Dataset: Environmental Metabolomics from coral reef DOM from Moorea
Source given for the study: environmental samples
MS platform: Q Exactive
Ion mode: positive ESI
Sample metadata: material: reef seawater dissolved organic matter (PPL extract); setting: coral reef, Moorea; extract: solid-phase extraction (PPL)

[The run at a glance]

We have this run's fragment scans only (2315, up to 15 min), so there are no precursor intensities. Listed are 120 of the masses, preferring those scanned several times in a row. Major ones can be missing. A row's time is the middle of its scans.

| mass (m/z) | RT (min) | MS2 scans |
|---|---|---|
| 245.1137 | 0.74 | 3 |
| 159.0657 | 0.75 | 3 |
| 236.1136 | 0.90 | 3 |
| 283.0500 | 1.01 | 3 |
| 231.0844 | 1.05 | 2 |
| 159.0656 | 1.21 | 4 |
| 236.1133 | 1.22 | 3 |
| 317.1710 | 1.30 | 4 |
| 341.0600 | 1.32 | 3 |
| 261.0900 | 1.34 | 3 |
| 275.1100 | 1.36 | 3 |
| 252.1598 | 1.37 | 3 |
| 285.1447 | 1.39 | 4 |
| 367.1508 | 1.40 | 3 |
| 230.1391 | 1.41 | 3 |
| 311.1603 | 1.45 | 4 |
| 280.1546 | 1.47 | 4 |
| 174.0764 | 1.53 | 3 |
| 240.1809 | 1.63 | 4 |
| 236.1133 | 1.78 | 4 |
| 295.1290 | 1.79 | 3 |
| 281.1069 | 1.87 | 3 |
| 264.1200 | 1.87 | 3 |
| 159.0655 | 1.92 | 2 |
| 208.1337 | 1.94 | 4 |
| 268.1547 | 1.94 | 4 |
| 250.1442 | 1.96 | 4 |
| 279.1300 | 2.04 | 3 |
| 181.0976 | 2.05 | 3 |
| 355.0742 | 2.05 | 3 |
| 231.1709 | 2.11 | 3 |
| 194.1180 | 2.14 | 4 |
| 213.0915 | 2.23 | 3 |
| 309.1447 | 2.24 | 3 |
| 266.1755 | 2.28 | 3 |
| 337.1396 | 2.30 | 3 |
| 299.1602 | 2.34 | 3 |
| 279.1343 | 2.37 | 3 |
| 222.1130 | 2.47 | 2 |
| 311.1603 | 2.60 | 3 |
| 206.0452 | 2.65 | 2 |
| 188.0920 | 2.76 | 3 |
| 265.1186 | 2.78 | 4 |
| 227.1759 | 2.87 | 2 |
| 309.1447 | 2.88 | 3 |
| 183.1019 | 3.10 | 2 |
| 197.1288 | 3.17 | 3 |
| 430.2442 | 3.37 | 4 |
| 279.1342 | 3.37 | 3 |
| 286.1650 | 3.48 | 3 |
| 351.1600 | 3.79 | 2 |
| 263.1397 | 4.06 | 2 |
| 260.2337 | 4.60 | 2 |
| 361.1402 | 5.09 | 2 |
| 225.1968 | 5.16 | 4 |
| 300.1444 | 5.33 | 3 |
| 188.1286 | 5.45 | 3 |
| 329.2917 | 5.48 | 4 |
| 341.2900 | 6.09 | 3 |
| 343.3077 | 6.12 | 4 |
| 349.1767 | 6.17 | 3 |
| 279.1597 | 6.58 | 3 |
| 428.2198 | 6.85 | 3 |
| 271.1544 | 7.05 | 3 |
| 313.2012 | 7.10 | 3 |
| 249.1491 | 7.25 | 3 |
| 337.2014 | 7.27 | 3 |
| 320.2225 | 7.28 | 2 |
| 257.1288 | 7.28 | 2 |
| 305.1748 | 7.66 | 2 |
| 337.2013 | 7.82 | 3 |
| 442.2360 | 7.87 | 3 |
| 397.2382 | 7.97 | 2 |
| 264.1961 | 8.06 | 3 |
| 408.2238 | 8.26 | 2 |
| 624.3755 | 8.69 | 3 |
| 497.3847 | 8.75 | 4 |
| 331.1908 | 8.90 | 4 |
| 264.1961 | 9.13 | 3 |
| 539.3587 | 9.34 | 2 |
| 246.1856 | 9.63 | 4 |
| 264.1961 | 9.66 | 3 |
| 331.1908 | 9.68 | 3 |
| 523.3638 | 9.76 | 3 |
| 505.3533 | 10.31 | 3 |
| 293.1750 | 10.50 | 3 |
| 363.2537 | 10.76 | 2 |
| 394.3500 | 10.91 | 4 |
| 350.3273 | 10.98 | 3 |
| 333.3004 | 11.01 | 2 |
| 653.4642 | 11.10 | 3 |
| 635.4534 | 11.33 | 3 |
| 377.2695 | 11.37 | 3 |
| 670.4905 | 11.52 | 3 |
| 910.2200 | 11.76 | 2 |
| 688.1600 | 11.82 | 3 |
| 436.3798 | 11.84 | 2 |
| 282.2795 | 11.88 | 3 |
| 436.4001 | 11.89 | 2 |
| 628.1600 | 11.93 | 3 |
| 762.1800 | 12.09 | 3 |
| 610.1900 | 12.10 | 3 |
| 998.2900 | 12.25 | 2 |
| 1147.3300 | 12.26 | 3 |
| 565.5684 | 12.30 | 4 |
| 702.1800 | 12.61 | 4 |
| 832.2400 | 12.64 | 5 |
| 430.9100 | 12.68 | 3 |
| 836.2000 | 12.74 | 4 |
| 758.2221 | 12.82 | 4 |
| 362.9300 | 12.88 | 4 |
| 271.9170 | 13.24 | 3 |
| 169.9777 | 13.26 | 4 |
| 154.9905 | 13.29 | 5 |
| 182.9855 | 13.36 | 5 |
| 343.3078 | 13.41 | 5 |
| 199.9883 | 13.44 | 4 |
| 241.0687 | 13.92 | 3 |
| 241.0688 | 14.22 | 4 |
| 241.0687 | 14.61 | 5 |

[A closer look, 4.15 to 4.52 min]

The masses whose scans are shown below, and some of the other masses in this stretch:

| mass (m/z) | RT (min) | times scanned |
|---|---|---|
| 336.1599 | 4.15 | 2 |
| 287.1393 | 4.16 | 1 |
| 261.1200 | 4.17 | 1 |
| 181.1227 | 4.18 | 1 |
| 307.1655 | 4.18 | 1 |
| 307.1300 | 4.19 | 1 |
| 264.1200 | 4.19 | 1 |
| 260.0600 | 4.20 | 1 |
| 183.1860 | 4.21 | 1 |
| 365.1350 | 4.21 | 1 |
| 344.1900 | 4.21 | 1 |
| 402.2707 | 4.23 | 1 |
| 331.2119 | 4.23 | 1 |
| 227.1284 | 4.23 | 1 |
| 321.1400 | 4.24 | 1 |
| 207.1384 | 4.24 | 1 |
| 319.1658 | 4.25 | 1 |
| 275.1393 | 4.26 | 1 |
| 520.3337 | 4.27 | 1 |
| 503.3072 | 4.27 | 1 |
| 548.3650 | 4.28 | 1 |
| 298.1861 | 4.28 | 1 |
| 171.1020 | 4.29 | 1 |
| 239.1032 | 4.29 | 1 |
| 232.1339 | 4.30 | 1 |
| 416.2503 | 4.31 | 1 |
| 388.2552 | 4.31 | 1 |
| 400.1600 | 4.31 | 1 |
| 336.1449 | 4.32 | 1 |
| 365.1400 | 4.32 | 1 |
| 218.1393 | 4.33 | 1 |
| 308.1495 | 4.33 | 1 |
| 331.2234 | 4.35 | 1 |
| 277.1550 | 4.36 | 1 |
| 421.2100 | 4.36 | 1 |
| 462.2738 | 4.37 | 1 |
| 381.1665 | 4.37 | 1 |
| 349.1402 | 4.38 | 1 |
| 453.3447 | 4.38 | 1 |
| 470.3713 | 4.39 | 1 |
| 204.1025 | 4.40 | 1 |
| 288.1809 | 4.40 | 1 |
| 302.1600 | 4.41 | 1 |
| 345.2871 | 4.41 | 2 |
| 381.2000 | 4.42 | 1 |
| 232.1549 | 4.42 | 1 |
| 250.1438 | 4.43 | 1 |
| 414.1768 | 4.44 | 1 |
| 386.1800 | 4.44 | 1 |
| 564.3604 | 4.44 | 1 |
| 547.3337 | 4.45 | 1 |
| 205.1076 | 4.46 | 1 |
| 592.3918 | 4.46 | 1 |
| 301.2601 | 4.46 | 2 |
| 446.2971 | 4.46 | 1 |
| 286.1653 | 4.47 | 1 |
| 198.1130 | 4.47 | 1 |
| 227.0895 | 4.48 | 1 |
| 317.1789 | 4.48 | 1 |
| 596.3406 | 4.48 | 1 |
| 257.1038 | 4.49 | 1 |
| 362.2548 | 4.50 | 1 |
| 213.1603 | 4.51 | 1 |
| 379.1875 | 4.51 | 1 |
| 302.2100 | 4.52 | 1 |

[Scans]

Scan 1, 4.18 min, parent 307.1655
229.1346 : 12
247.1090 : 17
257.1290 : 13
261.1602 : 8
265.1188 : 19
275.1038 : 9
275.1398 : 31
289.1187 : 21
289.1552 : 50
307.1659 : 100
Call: Ion C16H23N2O4+, likely [M+H]+ of C16H22N2O4; structure open.
Peak assignments: m/z 307.1659 C16H23N2O4+ precursor; m/z 289.1552 C16H21N2O3+ (loss of H2O); m/z 275.1398 C15H19N2O3+ (loss of CH4O); m/z 265.1188 C13H17N2O4+ (loss of C3H6); m/z 261.1602 C15H21N2O2+ (loss of CH2O2); m/z 257.1290 C15H17N2O2+; m/z 247.1090 C13H15N2O3+ (loss of C3H8O); m/z 229.1346 C14H17N2O+ (loss of C2H6O3)

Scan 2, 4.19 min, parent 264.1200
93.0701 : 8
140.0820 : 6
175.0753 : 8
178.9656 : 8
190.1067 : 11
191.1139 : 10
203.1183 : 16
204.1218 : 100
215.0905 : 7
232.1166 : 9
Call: Low-mass fragments fit 140.0820 C6H10N3O+, 93.0701 C7H9+.

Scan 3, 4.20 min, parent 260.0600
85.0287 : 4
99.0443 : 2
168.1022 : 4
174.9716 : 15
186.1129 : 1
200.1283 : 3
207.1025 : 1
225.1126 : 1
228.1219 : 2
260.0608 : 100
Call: Low-mass fragments fit 168.1022 C9H14NO2+, 99.0443 C5H7O2+, 85.0287 C4H5O2+.

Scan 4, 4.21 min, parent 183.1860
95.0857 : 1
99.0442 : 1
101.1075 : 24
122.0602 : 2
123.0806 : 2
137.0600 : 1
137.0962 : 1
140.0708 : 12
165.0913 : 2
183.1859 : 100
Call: Ion C11H23N2+, likely [M+H]+ of C11H22N2; structure open.
Peak assignments: m/z 183.1859 C11H23N2+ precursor; m/z 101.1075 C5H13N2+ (loss of C6H10); m/z 95.0857 C7H11+ (loss of C4H12N2)

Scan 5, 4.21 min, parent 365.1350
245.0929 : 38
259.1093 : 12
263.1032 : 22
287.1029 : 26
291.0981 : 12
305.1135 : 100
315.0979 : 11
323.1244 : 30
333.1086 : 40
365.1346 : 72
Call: Ion C17H21N2O7+, likely [M+H]+ of C17H20N2O7; structure open.
Peak assignments: m/z 365.1346 C17H21N2O7+ precursor; m/z 333.1086 C16H17N2O6+ (loss of CH4O); m/z 323.1244 C15H19N2O6+ (loss of C2H2O); m/z 315.0979 C16H15N2O5+; m/z 305.1135 C15H17N2O5+ (loss of C2H4O2); m/z 291.0981 C14H15N2O5+ (loss of C3H6O2); m/z 287.1029 C15H15N2O4+ (loss of C2H6O3); m/z 263.1032 C13H15N2O4+ (loss of C4H6O3); m/z 245.0929 C13H13N2O3+ (loss of C4H8O4)

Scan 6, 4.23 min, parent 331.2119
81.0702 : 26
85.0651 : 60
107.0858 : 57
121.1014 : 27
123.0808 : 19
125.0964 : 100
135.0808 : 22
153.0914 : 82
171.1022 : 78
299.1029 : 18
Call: Best ion formula, uncertain: C17H31O6+.
Peak assignments: m/z 171.1022 C9H15O3+ (loss of C8H16O3); m/z 153.0914 C9H13O2+ (loss of C8H18O4); m/z 135.0808 C9H11O+; m/z 125.0964 C8H13O+; m/z 123.0808 C8H11O+; m/z 121.1014 C9H13+; m/z 107.0858 C8H11+; m/z 85.0651 C5H9O+; m/z 81.0702 C6H9+

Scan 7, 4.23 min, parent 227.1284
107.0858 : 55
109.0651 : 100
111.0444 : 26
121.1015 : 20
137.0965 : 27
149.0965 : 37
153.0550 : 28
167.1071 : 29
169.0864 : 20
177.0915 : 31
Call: Ion C12H19O4+, likely [M+H]+ of C12H18O4; structure open.
Peak assignments: m/z 177.0915 C11H13O2+; m/z 169.0864 C9H13O3+ (loss of C3H6O); m/z 167.1071 C10H15O2+ (loss of C2H4O2); m/z 153.0550 C8H9O3+ (loss of C4H10O); m/z 149.0965 C10H13O+ (loss of C2H6O3); m/z 137.0965 C9H13O+ (loss of C3H6O3); m/z 121.1015 C9H13+ (loss of C3H6O4); m/z 111.0444 C6H7O2+ (loss of C6H12O2); m/z 109.0651 C7H9O+ (loss of C5H10O3); m/z 107.0858 C8H11+ (loss of C4H8O4)

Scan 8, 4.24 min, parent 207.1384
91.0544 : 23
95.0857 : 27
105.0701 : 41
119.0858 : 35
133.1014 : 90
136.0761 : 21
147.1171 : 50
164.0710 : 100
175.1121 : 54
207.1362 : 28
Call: Composition C13H19O2+; not identified further.
Peak assignments: m/z 207.1362 C13H19O2+ precursor; m/z 175.1121 C12H15O+ (loss of CH4O); m/z 147.1171 C11H15+ (loss of C2H4O2); m/z 133.1014 C10H13+ (loss of C3H6O2); m/z 119.0858 C9H11+ (loss of C4H8O2); m/z 105.0701 C8H9+ (loss of C5H10O2); m/z 95.0857 C7H11+ (loss of C6H8O2); m/z 91.0544 C7H7+ (loss of C6H12O2)

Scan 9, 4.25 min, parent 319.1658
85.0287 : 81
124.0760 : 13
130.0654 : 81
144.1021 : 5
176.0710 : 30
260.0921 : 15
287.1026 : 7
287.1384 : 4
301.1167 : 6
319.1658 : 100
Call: Tentatively C[N+](C)(C)CC(CC(=O)[O-])OC(=O)Cc1c[nH]c2ccccc12 or a related isomer (C17H22N2O4, [M+H]+).
Possible structures for C17H22N2O4 [M+H]+ (probability): C[N+](C)(C)CC(CC(=O)[O-])OC(=O)Cc1c[nH]c2ccccc12, p=42%; something else, p=58%
Peak assignments: m/z 319.1658 C17H23N2O4+ precursor; m/z 260.0921 C14H14NO4+ (loss of C3H9N); m/z 176.0710 C10H10NO2+ (loss of C7H13NO2); m/z 144.1021 C7H14NO2+ (loss of C10H9NO2); m/z 130.0654 C9H8N+ (loss of C8H15NO4); m/z 124.0760 C7H10NO+ (loss of C10H13NO3); m/z 85.0287 C4H5O2+

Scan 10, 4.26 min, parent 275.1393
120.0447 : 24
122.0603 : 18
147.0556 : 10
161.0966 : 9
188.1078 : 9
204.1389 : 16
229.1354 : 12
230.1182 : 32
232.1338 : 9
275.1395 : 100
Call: Composition C15H19N2O3+; not identified further.
Peak assignments: m/z 275.1395 C15H19N2O3+ precursor; m/z 232.1338 C14H18NO2+ (loss of HNCO); m/z 230.1182 C14H16NO2+ (loss of CH3NO); m/z 204.1389 C13H18NO+ (loss of C2HNO2); m/z 188.1078 C12H14NO+ (loss of C3H5NO2); m/z 161.0966 C11H13O+ (loss of C4H6N2O2); m/z 147.0556 C8H7N2O+ (loss of C7H12O2); m/z 122.0603 C7H8NO+ (loss of C8H11NO2); m/z 120.0447 C7H6NO+ (loss of C8H13NO2)

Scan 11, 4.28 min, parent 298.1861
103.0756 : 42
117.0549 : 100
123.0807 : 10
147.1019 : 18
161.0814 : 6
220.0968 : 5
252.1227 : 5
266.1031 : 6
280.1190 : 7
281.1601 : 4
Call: Ion C12H28NO7+, likely [M+NH4]+ of C12H24O7; structure open.
Possible structures for C12H24O7 [M+NH4]+ (probability): COCCOCCOCCOCCOCC(=O)OC, p=43%; COCCOCCOCCOCCOC(=O)COC, p=25%; something else, p=32%
Peak assignments: m/z 281.1601 C12H25O7+ (loss of NH3); m/z 161.0814 C7H13O4+; m/z 147.1019 C7H15O3+ (loss of C5H13NO4); m/z 123.0807 C8H11O+; m/z 117.0549 C5H9O3+; m/z 103.0756 C5H11O2+ (loss of C7H17NO5)

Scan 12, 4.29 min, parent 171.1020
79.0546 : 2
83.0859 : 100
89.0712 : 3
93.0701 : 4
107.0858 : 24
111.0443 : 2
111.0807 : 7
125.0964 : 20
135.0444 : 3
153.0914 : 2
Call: Composition C9H15O3+; not identified further. Class: Lactones.
Peak assignments: m/z 125.0964 C8H13O+ (loss of CH2O2); m/z 111.0807 C7H11O+ (loss of C2H4O2); m/z 107.0858 C8H11+ (loss of CH2O2 + H2O); m/z 93.0701 C7H9+ (loss of C2H6O3); m/z 83.0859 C6H11+ (loss of C3H4O3)

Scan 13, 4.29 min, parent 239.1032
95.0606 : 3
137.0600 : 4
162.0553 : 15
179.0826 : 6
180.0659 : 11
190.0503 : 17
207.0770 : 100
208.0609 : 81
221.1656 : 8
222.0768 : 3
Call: Composition C11H15N2O4+; not identified further.
Peak assignments: m/z 208.0609 C10H10NO4+ (loss of CH5N); m/z 207.0770 C10H11N2O3+ (loss of CH4O); m/z 190.0503 C10H8NO3+; m/z 180.0659 C9H10NO3+ (loss of C2H5NO); m/z 179.0826 C9H11N2O2+ (loss of C2H4O2); m/z 162.0553 C9H8NO2+ (loss of C2H7NO2)

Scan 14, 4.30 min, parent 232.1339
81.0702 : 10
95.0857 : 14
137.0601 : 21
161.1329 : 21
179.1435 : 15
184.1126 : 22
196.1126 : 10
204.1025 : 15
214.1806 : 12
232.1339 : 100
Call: Composition C14H18NO2+; not identified further.
Peak assignments: m/z 232.1339 C14H18NO2+ precursor; m/z 204.1025 C12H14NO2+ (loss of C2H4); m/z 196.1126 C14H14N+ (loss of 2 H2O); m/z 184.1126 C13H14N+ (loss of CH4O2); m/z 161.1329 C12H17+ (loss of C2HNO2); m/z 137.0601 C8H9O2+ (loss of C6H9N); m/z 95.0857 C7H11+ (loss of C7H7NO2); m/z 81.0702 C6H9+ (loss of C8H9NO2)

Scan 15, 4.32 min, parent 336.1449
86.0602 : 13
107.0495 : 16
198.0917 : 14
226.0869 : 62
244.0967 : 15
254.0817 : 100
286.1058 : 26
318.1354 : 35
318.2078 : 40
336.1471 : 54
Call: Ion C17H22NO6+, likely [M+H]+ of C17H21NO6; structure open.
Peak assignments: m/z 336.1471 C17H22NO6+ precursor; m/z 254.0817 C15H12NO3+; m/z 244.0967 C14H14NO3+ (loss of C3H8O3); m/z 226.0869 C14H12NO2+; m/z 198.0917 C13H12NO+ (loss of C4H10O5); m/z 107.0495 C7H7O+; m/z 86.0602 C4H8NO+

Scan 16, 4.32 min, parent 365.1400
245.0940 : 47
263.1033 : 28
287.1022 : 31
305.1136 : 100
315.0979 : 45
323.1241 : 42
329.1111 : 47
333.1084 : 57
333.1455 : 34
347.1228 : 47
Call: Likely metal adduct ion.

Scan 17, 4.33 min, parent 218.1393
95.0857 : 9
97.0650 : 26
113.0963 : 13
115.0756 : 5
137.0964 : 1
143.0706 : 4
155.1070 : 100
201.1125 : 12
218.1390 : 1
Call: Composition C10H20NO4+; not identified further.
Peak assignments: m/z 218.1390 C10H20NO4+ precursor; m/z 201.1125 C10H17O4+ (loss of NH3); m/z 155.1070 C9H15O2+ (loss of CH5NO2); m/z 143.0706 C7H11O3+ (loss of C3H9NO); m/z 115.0756 C6H11O2+ (loss of C4H9NO2); m/z 113.0963 C7H13O+ (loss of C3H7NO3); m/z 97.0650 C6H9O+ (loss of C4H11NO3); m/z 95.0857 C7H11+ (loss of C3H9NO4)

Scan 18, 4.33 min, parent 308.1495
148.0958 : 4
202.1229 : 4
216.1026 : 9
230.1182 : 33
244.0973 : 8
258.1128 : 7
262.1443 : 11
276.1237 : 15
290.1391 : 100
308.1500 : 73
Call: Ion C16H22NO5+, likely [M+H]+ of C16H21NO5; structure open.
Peak assignments: m/z 308.1500 C16H22NO5+ precursor; m/z 290.1391 C16H20NO4+ (loss of H2O); m/z 276.1237 C15H18NO4+ (loss of CH4O); m/z 262.1443 C15H20NO3+ (loss of CH2O2); m/z 258.1128 C15H16NO3+; m/z 244.0973 C14H14NO3+; m/z 230.1182 C14H16NO2+ (loss of C2H6O3); m/z 216.1026 C13H14NO2+ (loss of C3H8O3)

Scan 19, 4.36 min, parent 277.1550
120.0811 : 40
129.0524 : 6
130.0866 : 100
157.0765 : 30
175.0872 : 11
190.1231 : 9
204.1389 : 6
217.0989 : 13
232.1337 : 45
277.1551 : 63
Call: Best ion formula, uncertain: C15H21N2O3+.
Peak assignments: m/z 277.1551 C15H21N2O3+ precursor; m/z 232.1337 C14H18NO2+ (loss of CH3NO); m/z 204.1389 C13H18NO+ (loss of C2H3NO2); m/z 190.1231 C12H16NO+ (loss of C3H5NO2); m/z 175.0872 C10H11N2O+ (loss of C5H10O2); m/z 157.0765 C10H9N2+ (loss of C5H12O3); m/z 130.0866 C6H12NO2+ (loss of C9H9NO); m/z 120.0811 C8H10N+ (loss of C7H11NO3)

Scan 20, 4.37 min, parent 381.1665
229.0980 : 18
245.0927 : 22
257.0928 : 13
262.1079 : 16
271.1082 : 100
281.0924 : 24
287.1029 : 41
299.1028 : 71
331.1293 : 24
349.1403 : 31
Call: Ion C18H25N2O7+, likely [M+H]+ of C18H24N2O7; structure open.
Peak assignments: m/z 349.1403 C17H21N2O6+ (loss of CH4O); m/z 331.1293 C17H19N2O5+; m/z 299.1028 C16H15N2O4+; m/z 287.1029 C15H15N2O4+; m/z 281.0924 C16H13N2O3+; m/z 271.1082 C15H15N2O3+; m/z 262.1079 C14H16NO4+ (loss of C4H9NO3); m/z 245.0927 C13H13N2O3+ (loss of C5H12O4); m/z 229.0980 C13H13N2O2+ (loss of C5H12O5)

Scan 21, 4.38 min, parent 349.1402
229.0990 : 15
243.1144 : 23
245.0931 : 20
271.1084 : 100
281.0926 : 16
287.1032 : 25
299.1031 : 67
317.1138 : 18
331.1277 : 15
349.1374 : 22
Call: Composition C17H21N2O6+; not identified further.
Peak assignments: m/z 349.1374 C17H21N2O6+ precursor; m/z 317.1138 C16H17N2O5+ (loss of CH4O); m/z 299.1031 C16H15N2O4+; m/z 287.1032 C15H15N2O4+ (loss of C2H6O2); m/z 281.0926 C16H13N2O3+; m/z 271.1084 C15H15N2O3+ (loss of C2H6O3); m/z 245.0931 C13H13N2O3+ (loss of C4H8O3)

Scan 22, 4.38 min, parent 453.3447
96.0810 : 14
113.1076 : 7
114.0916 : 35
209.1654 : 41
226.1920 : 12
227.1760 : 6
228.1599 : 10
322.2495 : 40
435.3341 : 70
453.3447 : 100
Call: Composition C24H45N4O4+; not identified further. Class: Lactams.
Peak assignments: m/z 453.3447 C24H45N4O4+ precursor; m/z 435.3341 C24H43N4O3+ (loss of H2O); m/z 322.2495 C18H32N3O2+ (loss of C6H13NO2); m/z 228.1599 C12H22NO3+; m/z 227.1760 C12H23N2O2+; m/z 226.1920 C12H24N3O+; m/z 209.1654 C12H21N2O+; m/z 114.0916 C6H12NO+; m/z 113.1076 C6H13N2+; m/z 96.0810 C6H10N+

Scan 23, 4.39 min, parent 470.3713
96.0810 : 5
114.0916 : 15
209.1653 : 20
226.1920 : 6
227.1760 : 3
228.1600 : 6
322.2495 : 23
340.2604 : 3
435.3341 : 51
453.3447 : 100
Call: Tentatively O=C1CCCCCNC(=O)CCCCCNC(=O)CCCCCNC(=O)CCCCCN1 (C24H44N4O4, [M+NH4]+). Class: Lactams.
Possible structures for C24H44N4O4 [M+NH4]+ (probability): O=C1CCCCCNC(=O)CCCCCNC(=O)CCCCCNC(=O)CCCCCN1, p=63%; something else, p=37%
Peak assignments: m/z 453.3447 C24H45N4O4+ (loss of NH3); m/z 435.3341 C24H43N4O3+ (loss of H2O + NH3); m/z 322.2495 C18H32N3O2+ (loss of C6H16N2O2); m/z 228.1600 C12H22NO3+; m/z 226.1920 C12H24N3O+; m/z 209.1653 C12H21N2O+; m/z 114.0916 C6H12NO+; m/z 96.0810 C6H10N+

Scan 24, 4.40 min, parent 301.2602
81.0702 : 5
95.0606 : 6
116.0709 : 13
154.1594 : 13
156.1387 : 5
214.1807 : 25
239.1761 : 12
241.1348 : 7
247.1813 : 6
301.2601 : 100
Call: Low-mass fragments fit 156.1387 C9H18NO+, 154.1594 C10H20N+, 116.0709 C5H10NO2+, 95.0606 C5H7N2+, 81.0702 C6H9+.

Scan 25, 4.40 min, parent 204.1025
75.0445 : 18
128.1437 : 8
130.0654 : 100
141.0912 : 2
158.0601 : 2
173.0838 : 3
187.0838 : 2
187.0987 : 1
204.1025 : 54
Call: Composition C12H14NO2+; not identified further.
Peak assignments: m/z 204.1025 C12H14NO2+ precursor; m/z 130.0654 C9H8N+ (loss of C3H6O2); m/z 75.0445 C3H7O2+ (loss of C9H7N)

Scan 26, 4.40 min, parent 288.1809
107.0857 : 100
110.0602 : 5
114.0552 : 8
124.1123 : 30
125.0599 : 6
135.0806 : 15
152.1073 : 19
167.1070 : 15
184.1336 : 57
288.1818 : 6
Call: Ion C14H26NO5+, likely [M+H]+ of C14H25NO5; structure open.
Peak assignments: m/z 288.1818 C14H26NO5+ precursor; m/z 184.1336 C10H18NO2+ (loss of C4H8O3); m/z 167.1070 C10H15O2+ (loss of C4H11NO3); m/z 152.1073 C9H14NO+ (loss of C5H12O4); m/z 135.0806 C9H11O+; m/z 125.0599 C7H9O2+ (loss of C7H17NO3); m/z 124.1123 C8H14N+ (loss of C6H12O5); m/z 114.0552 C5H8NO2+ (loss of C9H18O3); m/z 110.0602 C6H8NO+ (loss of C8H18O4); m/z 107.0857 C8H11+ (loss of C6H15NO5)

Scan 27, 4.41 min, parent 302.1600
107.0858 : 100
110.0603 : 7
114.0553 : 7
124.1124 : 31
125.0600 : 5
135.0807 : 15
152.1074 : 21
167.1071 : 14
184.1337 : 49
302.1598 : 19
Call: Composition C14H24NO6+; not identified further.
Peak assignments: m/z 302.1598 C14H24NO6+ precursor; m/z 184.1337 C10H18NO2+ (loss of C4H6O4); m/z 167.1071 C10H15O2+ (loss of C4H9NO4); m/z 152.1074 C9H14NO+ (loss of C5H10O5); m/z 135.0807 C9H11O+ (loss of C5H13NO5); m/z 125.0600 C7H9O2+ (loss of C7H15NO4); m/z 124.1124 C8H14N+ (loss of C6H10O6); m/z 114.0553 C5H8NO2+ (loss of C9H16O4); m/z 110.0603 C6H8NO+ (loss of C8H16O5); m/z 107.0858 C8H11+ (loss of C6H13NO6)

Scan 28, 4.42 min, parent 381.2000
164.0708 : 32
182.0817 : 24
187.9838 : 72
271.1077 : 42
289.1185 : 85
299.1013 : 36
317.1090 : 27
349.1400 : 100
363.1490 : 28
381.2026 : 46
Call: Unknown.

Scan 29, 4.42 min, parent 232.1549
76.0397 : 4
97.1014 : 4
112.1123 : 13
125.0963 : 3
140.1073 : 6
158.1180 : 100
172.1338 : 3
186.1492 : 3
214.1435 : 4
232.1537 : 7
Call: Composition C11H22NO4+; not identified further.
Peak assignments: m/z 232.1537 C11H22NO4+ precursor; m/z 158.1180 C8H16NO2+ (loss of C3H6O2); m/z 140.1073 C8H14NO+ (loss of C3H8O3); m/z 112.1123 C7H14N+ (loss of C4H8O4); m/z 97.1014 C7H13+ (loss of C4H9NO4)

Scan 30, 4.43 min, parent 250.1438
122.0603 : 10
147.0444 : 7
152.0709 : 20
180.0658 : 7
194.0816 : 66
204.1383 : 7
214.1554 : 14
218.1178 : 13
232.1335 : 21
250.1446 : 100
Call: Best ion formula, uncertain: C14H20NO3+.
Peak assignments: m/z 250.1446 C14H20NO3+ precursor; m/z 232.1335 C14H18NO2+ (loss of H2O); m/z 218.1178 C13H16NO2+ (loss of CH4O); m/z 204.1383 C13H18NO+ (loss of CH2O2); m/z 194.0816 C10H12NO3+ (loss of C4H8); m/z 180.0658 C9H10NO3+ (loss of C5H10); m/z 152.0709 C8H10NO2+ (loss of C6H10O); m/z 147.0444 C9H7O2+ (loss of C5H13NO); m/z 122.0603 C7H8NO+ (loss of C7H12O2)

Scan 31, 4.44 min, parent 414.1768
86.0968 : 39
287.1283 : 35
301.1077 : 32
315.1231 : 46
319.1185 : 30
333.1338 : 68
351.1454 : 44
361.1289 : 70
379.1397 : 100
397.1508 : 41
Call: Composition C19H28NO9+; not identified further.
Peak assignments: m/z 397.1508 C19H25O9+ (loss of NH3); m/z 379.1397 C19H23O8+ (loss of H2O + NH3); m/z 361.1289 C19H21O7+ (loss of 2 H2O + NH3); m/z 351.1454 C18H23O7+ (loss of CH5NO2); m/z 333.1338 C18H21O6+; m/z 319.1185 C17H19O6+; m/z 315.1231 C18H19O5+; m/z 301.1077 C17H17O5+; m/z 287.1283 C17H19O4+

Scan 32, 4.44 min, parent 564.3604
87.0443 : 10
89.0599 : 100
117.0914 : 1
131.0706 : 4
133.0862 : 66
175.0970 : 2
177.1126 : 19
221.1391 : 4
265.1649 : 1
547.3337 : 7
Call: Neutral formula C24H50O13 ([M+NH4]+); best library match dodecaethylene glycol, SMILES C(COCCOCCOCCOCCOCCOCCOCCOCCOCCO)OCCOCCO. Isomers are not excluded.
Peak assignments: m/z 547.3337 C24H51O13+ (loss of NH3); m/z 265.1649 C12H25O6+ (piece *CCOCCOCCOCCOCCOCCO); m/z 221.1391 C10H21O5+ (piece *CCOCCOCCOCCOCCO); m/z 177.1126 C8H17O4+ (piece *CCOCCOCCOCCO); m/z 175.0970 C8H15O4+; m/z 133.0862 C6H13O3+ (piece *CCOCCOCCO); m/z 131.0706 C6H11O3+; m/z 117.0914 C6H13O2+; m/z 89.0599 C4H9O2+ (piece *CCOCCO); m/z 87.0443 C4H7O2+

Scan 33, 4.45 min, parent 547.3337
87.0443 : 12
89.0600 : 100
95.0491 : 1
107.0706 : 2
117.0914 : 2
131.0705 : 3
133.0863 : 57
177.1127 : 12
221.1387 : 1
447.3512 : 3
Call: Appears at about the same time as scan 32, and together they fit one molecule, C24H50O13, as [M+NH4]+ there and [M+H]+ here. Likely dodecaethylene glycol, OCCOCCOCCOCCOCCOCCOCCOCCOCCOCCOCCOCCO (C24H50O13, [M+H]+). Class: Organooxygen compounds.
Possible structures for C24H50O13 [M+H]+ (probability): dodecaethylene glycol, OCCOCCOCCOCCOCCOCCOCCOCCOCCOCCOCCOCCO, p=84%; something else, p=16%
Peak assignments: m/z 177.1127 C8H17O4+ (piece *CCOCCOCCOCCO); m/z 133.0863 C6H13O3+ (piece *CCOCCOCCO); m/z 89.0600 C4H9O2+ (piece *CCOCCO); m/z 87.0443 C4H7O2+

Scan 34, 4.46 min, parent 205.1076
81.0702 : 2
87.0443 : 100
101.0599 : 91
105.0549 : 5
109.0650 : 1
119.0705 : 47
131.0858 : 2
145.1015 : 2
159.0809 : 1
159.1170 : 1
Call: Ion C9H17O5+, likely [M+H]+ of C9H16O5; structure open.
Peak assignments: m/z 119.0705 C5H11O3+ (loss of C4H6O2); m/z 105.0549 C4H9O3+ (loss of C5H8O2); m/z 101.0599 C5H9O2+ (loss of C4H8O3); m/z 87.0443 C4H7O2+ (loss of C5H10O3)

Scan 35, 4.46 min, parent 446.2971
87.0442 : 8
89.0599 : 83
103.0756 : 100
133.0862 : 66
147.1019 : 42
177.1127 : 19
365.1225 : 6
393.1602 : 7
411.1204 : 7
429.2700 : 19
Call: Ion C19H44NO10+, likely [M+NH4]+ of C19H40O10; structure open. Class: Organooxygen compounds.
Possible structures for C19H40O10 [M+NH4]+ (probability): nonaethylene glycol monomethyl ether, COCCOCCOCCOCCOCCOCCOCCOCCOCCO, p=25%; something else, p=75%
Peak assignments: m/z 429.2700 C19H41O10+ (loss of NH3); m/z 177.1127 C8H17O4+; m/z 147.1019 C7H15O3+; m/z 133.0862 C6H13O3+; m/z 103.0756 C5H11O2+; m/z 89.0599 C4H9O2+; m/z 87.0442 C4H7O2+

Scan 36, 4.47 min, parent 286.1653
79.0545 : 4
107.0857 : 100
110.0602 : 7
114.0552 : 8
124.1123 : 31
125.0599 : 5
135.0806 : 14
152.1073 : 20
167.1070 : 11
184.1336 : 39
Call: Composition C14H24NO5+; not identified further.
Peak assignments: m/z 184.1336 C10H18NO2+ (loss of C4H6O3); m/z 167.1070 C10H15O2+ (loss of C4H9NO3); m/z 152.1073 C9H14NO+ (loss of C5H10O4); m/z 135.0806 C9H11O+ (loss of C5H13NO4); m/z 125.0599 C7H9O2+ (loss of C7H15NO3); m/z 124.1123 C8H14N+ (loss of C6H10O5); m/z 114.0552 C5H8NO2+ (loss of C9H16O3); m/z 110.0602 C6H8NO+ (loss of C8H16O4); m/z 107.0857 C8H11+ (loss of C6H13NO5); m/z 79.0545 C6H7+

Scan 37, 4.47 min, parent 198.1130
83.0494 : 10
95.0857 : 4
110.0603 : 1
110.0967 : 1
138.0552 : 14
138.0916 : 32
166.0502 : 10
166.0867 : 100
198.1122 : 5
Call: Composition C10H16NO3+; not identified further.
Peak assignments: m/z 198.1122 C10H16NO3+ precursor; m/z 166.0867 C9H12NO2+ (loss of CH4O); m/z 138.0916 C8H12NO+ (loss of C2H4O2); m/z 138.0552 C7H8NO2+ (loss of C3H8O); m/z 95.0857 C7H11+ (loss of C3H5NO3); m/z 83.0494 C5H7O+ (loss of C5H9NO2)

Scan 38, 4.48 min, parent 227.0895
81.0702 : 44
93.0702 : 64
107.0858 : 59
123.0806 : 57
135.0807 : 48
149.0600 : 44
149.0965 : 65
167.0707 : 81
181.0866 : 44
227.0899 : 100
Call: Elutes with scan 34, and together they fit one molecule, C9H16O5, as [M+H]+ there and [M+Na]+ here. The ion is then C9H16NaO5+.
Peak assignments: m/z 227.0899 C9H16NaO5+ precursor; m/z 167.0707 C9H11O3+; m/z 149.0600 C9H9O2+; m/z 135.0807 C9H11O+; m/z 123.0806 C8H11O+; m/z 107.0858 C8H11+; m/z 93.0702 C7H9+; m/z 81.0702 C6H9+ (loss of C3H7NaO5)

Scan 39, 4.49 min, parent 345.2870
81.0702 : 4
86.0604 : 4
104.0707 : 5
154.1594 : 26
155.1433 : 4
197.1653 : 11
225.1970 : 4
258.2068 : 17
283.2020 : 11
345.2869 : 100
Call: Low-mass fragments fit 155.1433 C10H19O+, 154.1594 C10H20N+, 104.0707 C4H10NO2+, 86.0604 C4H8NO+, 81.0702 C6H9+. Tentative formulas, best first: C17H37N4O3+ 0.13.

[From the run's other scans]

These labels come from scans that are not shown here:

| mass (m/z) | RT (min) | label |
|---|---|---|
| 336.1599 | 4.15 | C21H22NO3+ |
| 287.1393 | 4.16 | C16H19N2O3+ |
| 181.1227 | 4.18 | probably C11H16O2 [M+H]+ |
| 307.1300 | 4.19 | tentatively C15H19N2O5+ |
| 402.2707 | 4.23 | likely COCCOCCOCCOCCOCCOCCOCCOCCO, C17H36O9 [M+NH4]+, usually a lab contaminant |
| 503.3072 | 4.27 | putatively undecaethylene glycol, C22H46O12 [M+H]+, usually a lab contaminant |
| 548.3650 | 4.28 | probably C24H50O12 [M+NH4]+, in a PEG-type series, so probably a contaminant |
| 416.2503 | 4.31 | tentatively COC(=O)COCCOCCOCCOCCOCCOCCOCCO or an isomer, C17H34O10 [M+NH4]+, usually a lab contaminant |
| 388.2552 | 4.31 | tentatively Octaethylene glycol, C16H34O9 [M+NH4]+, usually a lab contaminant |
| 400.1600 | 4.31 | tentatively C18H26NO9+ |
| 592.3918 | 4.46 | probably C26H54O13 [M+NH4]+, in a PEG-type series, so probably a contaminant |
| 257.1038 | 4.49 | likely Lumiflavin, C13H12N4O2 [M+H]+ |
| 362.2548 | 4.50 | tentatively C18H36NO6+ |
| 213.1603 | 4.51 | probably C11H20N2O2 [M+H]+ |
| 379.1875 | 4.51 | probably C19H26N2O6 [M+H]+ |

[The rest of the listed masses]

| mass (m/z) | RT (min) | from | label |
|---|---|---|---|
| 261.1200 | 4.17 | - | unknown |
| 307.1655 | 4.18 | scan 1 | probably C16H22N2O4 [M+H]+ |
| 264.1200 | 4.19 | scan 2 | unknown |
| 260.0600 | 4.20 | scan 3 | unknown |
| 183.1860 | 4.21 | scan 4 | probably C11H22N2 [M+H]+ |
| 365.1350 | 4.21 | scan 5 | probably C17H20N2O7 [M+H]+ |
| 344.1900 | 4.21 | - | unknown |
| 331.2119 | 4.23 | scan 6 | tentatively C17H31O6+ |
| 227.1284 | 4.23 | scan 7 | probably C12H18O4 [M+H]+ |
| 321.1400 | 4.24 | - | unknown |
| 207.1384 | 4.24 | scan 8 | C13H19O2+ |
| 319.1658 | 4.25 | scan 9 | tentatively C[N+](C)(C)CC(CC(=O)[O-])OC(=O)Cc1c[nH]c2ccccc12 or an isomer, C17H22N2O4 [M+H]+ |
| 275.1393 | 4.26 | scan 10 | C15H19N2O3+ |
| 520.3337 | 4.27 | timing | probably [M+NH4]+ of the molecule that gives 503.3072 (putatively undecaethylene glycol), usually a lab contaminant |
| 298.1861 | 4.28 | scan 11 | probably C12H24O7 [M+NH4]+ |
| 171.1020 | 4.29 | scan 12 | C9H15O3+ |
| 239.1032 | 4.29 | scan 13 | C11H15N2O4+ |
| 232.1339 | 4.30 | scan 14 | C14H18NO2+ |
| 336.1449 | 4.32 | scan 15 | probably C17H21NO6 [M+H]+ |
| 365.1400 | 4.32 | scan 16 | probably a metal adduct ion |
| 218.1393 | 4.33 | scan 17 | C10H20NO4+ |
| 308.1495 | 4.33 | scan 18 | probably C16H21NO5 [M+H]+ |
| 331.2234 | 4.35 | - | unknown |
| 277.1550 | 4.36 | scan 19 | tentatively C15H21N2O3+ |
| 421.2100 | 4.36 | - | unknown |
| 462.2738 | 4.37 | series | probably an ethoxylated polymer, in a series 44.026 Da apart in neutral mass |
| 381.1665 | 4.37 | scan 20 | probably C18H24N2O7 [M+H]+ |
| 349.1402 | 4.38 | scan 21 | C17H21N2O6+ |
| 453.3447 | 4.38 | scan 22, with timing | probably [M+H]+ of the molecule that gives 470.3713 (tentatively O=C1CCCCCNC(=O)CCCCCNC(=O)CCCCCNC(=O)CCCCCN1), usually a lab contaminant |
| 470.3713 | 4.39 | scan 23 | tentatively O=C1CCCCCNC(=O)CCCCCNC(=O)CCCCCNC(=O)CCCCCN1, C24H44N4O4 [M+NH4]+, usually a lab contaminant |
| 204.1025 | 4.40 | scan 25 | C12H14NO2+ |
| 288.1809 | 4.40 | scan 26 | probably C14H25NO5 [M+H]+ |
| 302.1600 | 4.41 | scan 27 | C14H24NO6+ |
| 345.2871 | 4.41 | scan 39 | unknown |
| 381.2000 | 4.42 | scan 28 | unknown |
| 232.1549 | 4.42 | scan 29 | C11H22NO4+ |
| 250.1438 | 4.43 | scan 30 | tentatively C14H20NO3+ |
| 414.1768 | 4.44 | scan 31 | C19H28NO9+ |
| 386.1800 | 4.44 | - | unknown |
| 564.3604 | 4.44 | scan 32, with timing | probably [M+NH4]+ of the molecule that gives 547.3337 (likely dodecaethylene glycol), usually a lab contaminant |
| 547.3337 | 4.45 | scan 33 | likely dodecaethylene glycol, C24H50O13 [M+H]+, usually a lab contaminant |
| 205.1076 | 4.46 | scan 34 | probably C9H16O5 [M+H]+ |
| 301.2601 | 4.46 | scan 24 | unknown |
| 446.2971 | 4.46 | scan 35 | probably C19H40O10 [M+NH4]+, in a PEG-type series, so probably a contaminant |
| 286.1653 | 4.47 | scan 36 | C14H24NO5+ |
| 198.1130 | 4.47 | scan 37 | C10H16NO3+ |
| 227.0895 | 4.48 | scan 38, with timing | probably [M+Na]+ of the molecule that gives 205.1076 (C9H16O5) |
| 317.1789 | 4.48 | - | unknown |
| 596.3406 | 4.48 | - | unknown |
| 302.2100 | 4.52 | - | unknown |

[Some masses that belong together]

- At 4.27 min, 2 masses probably come from one molecule, putatively undecaethylene glycol (C22H46O12), usually a lab contaminant: 503.3072 [M+H]+ and 520.3337 [M+NH4]+.
- At 4.39 min, 2 masses probably come from one molecule, tentatively O=C1CCCCCNC(=O)CCCCCNC(=O)CCCCCNC(=O)CCCCCN1 (C24H44N4O4), usually a lab contaminant: 470.3713 [M+NH4]+ and 453.3447 [M+H]+.
- At 4.45 min, 2 masses probably come from one molecule, likely dodecaethylene glycol (C24H50O13), usually a lab contaminant: 547.3337 [M+H]+ and 564.3604 [M+NH4]+.
- At 4.46 min, 2 masses probably come from one molecule, C9H16O5: 205.1076 [M+H]+ and 227.0895 [M+Na]+.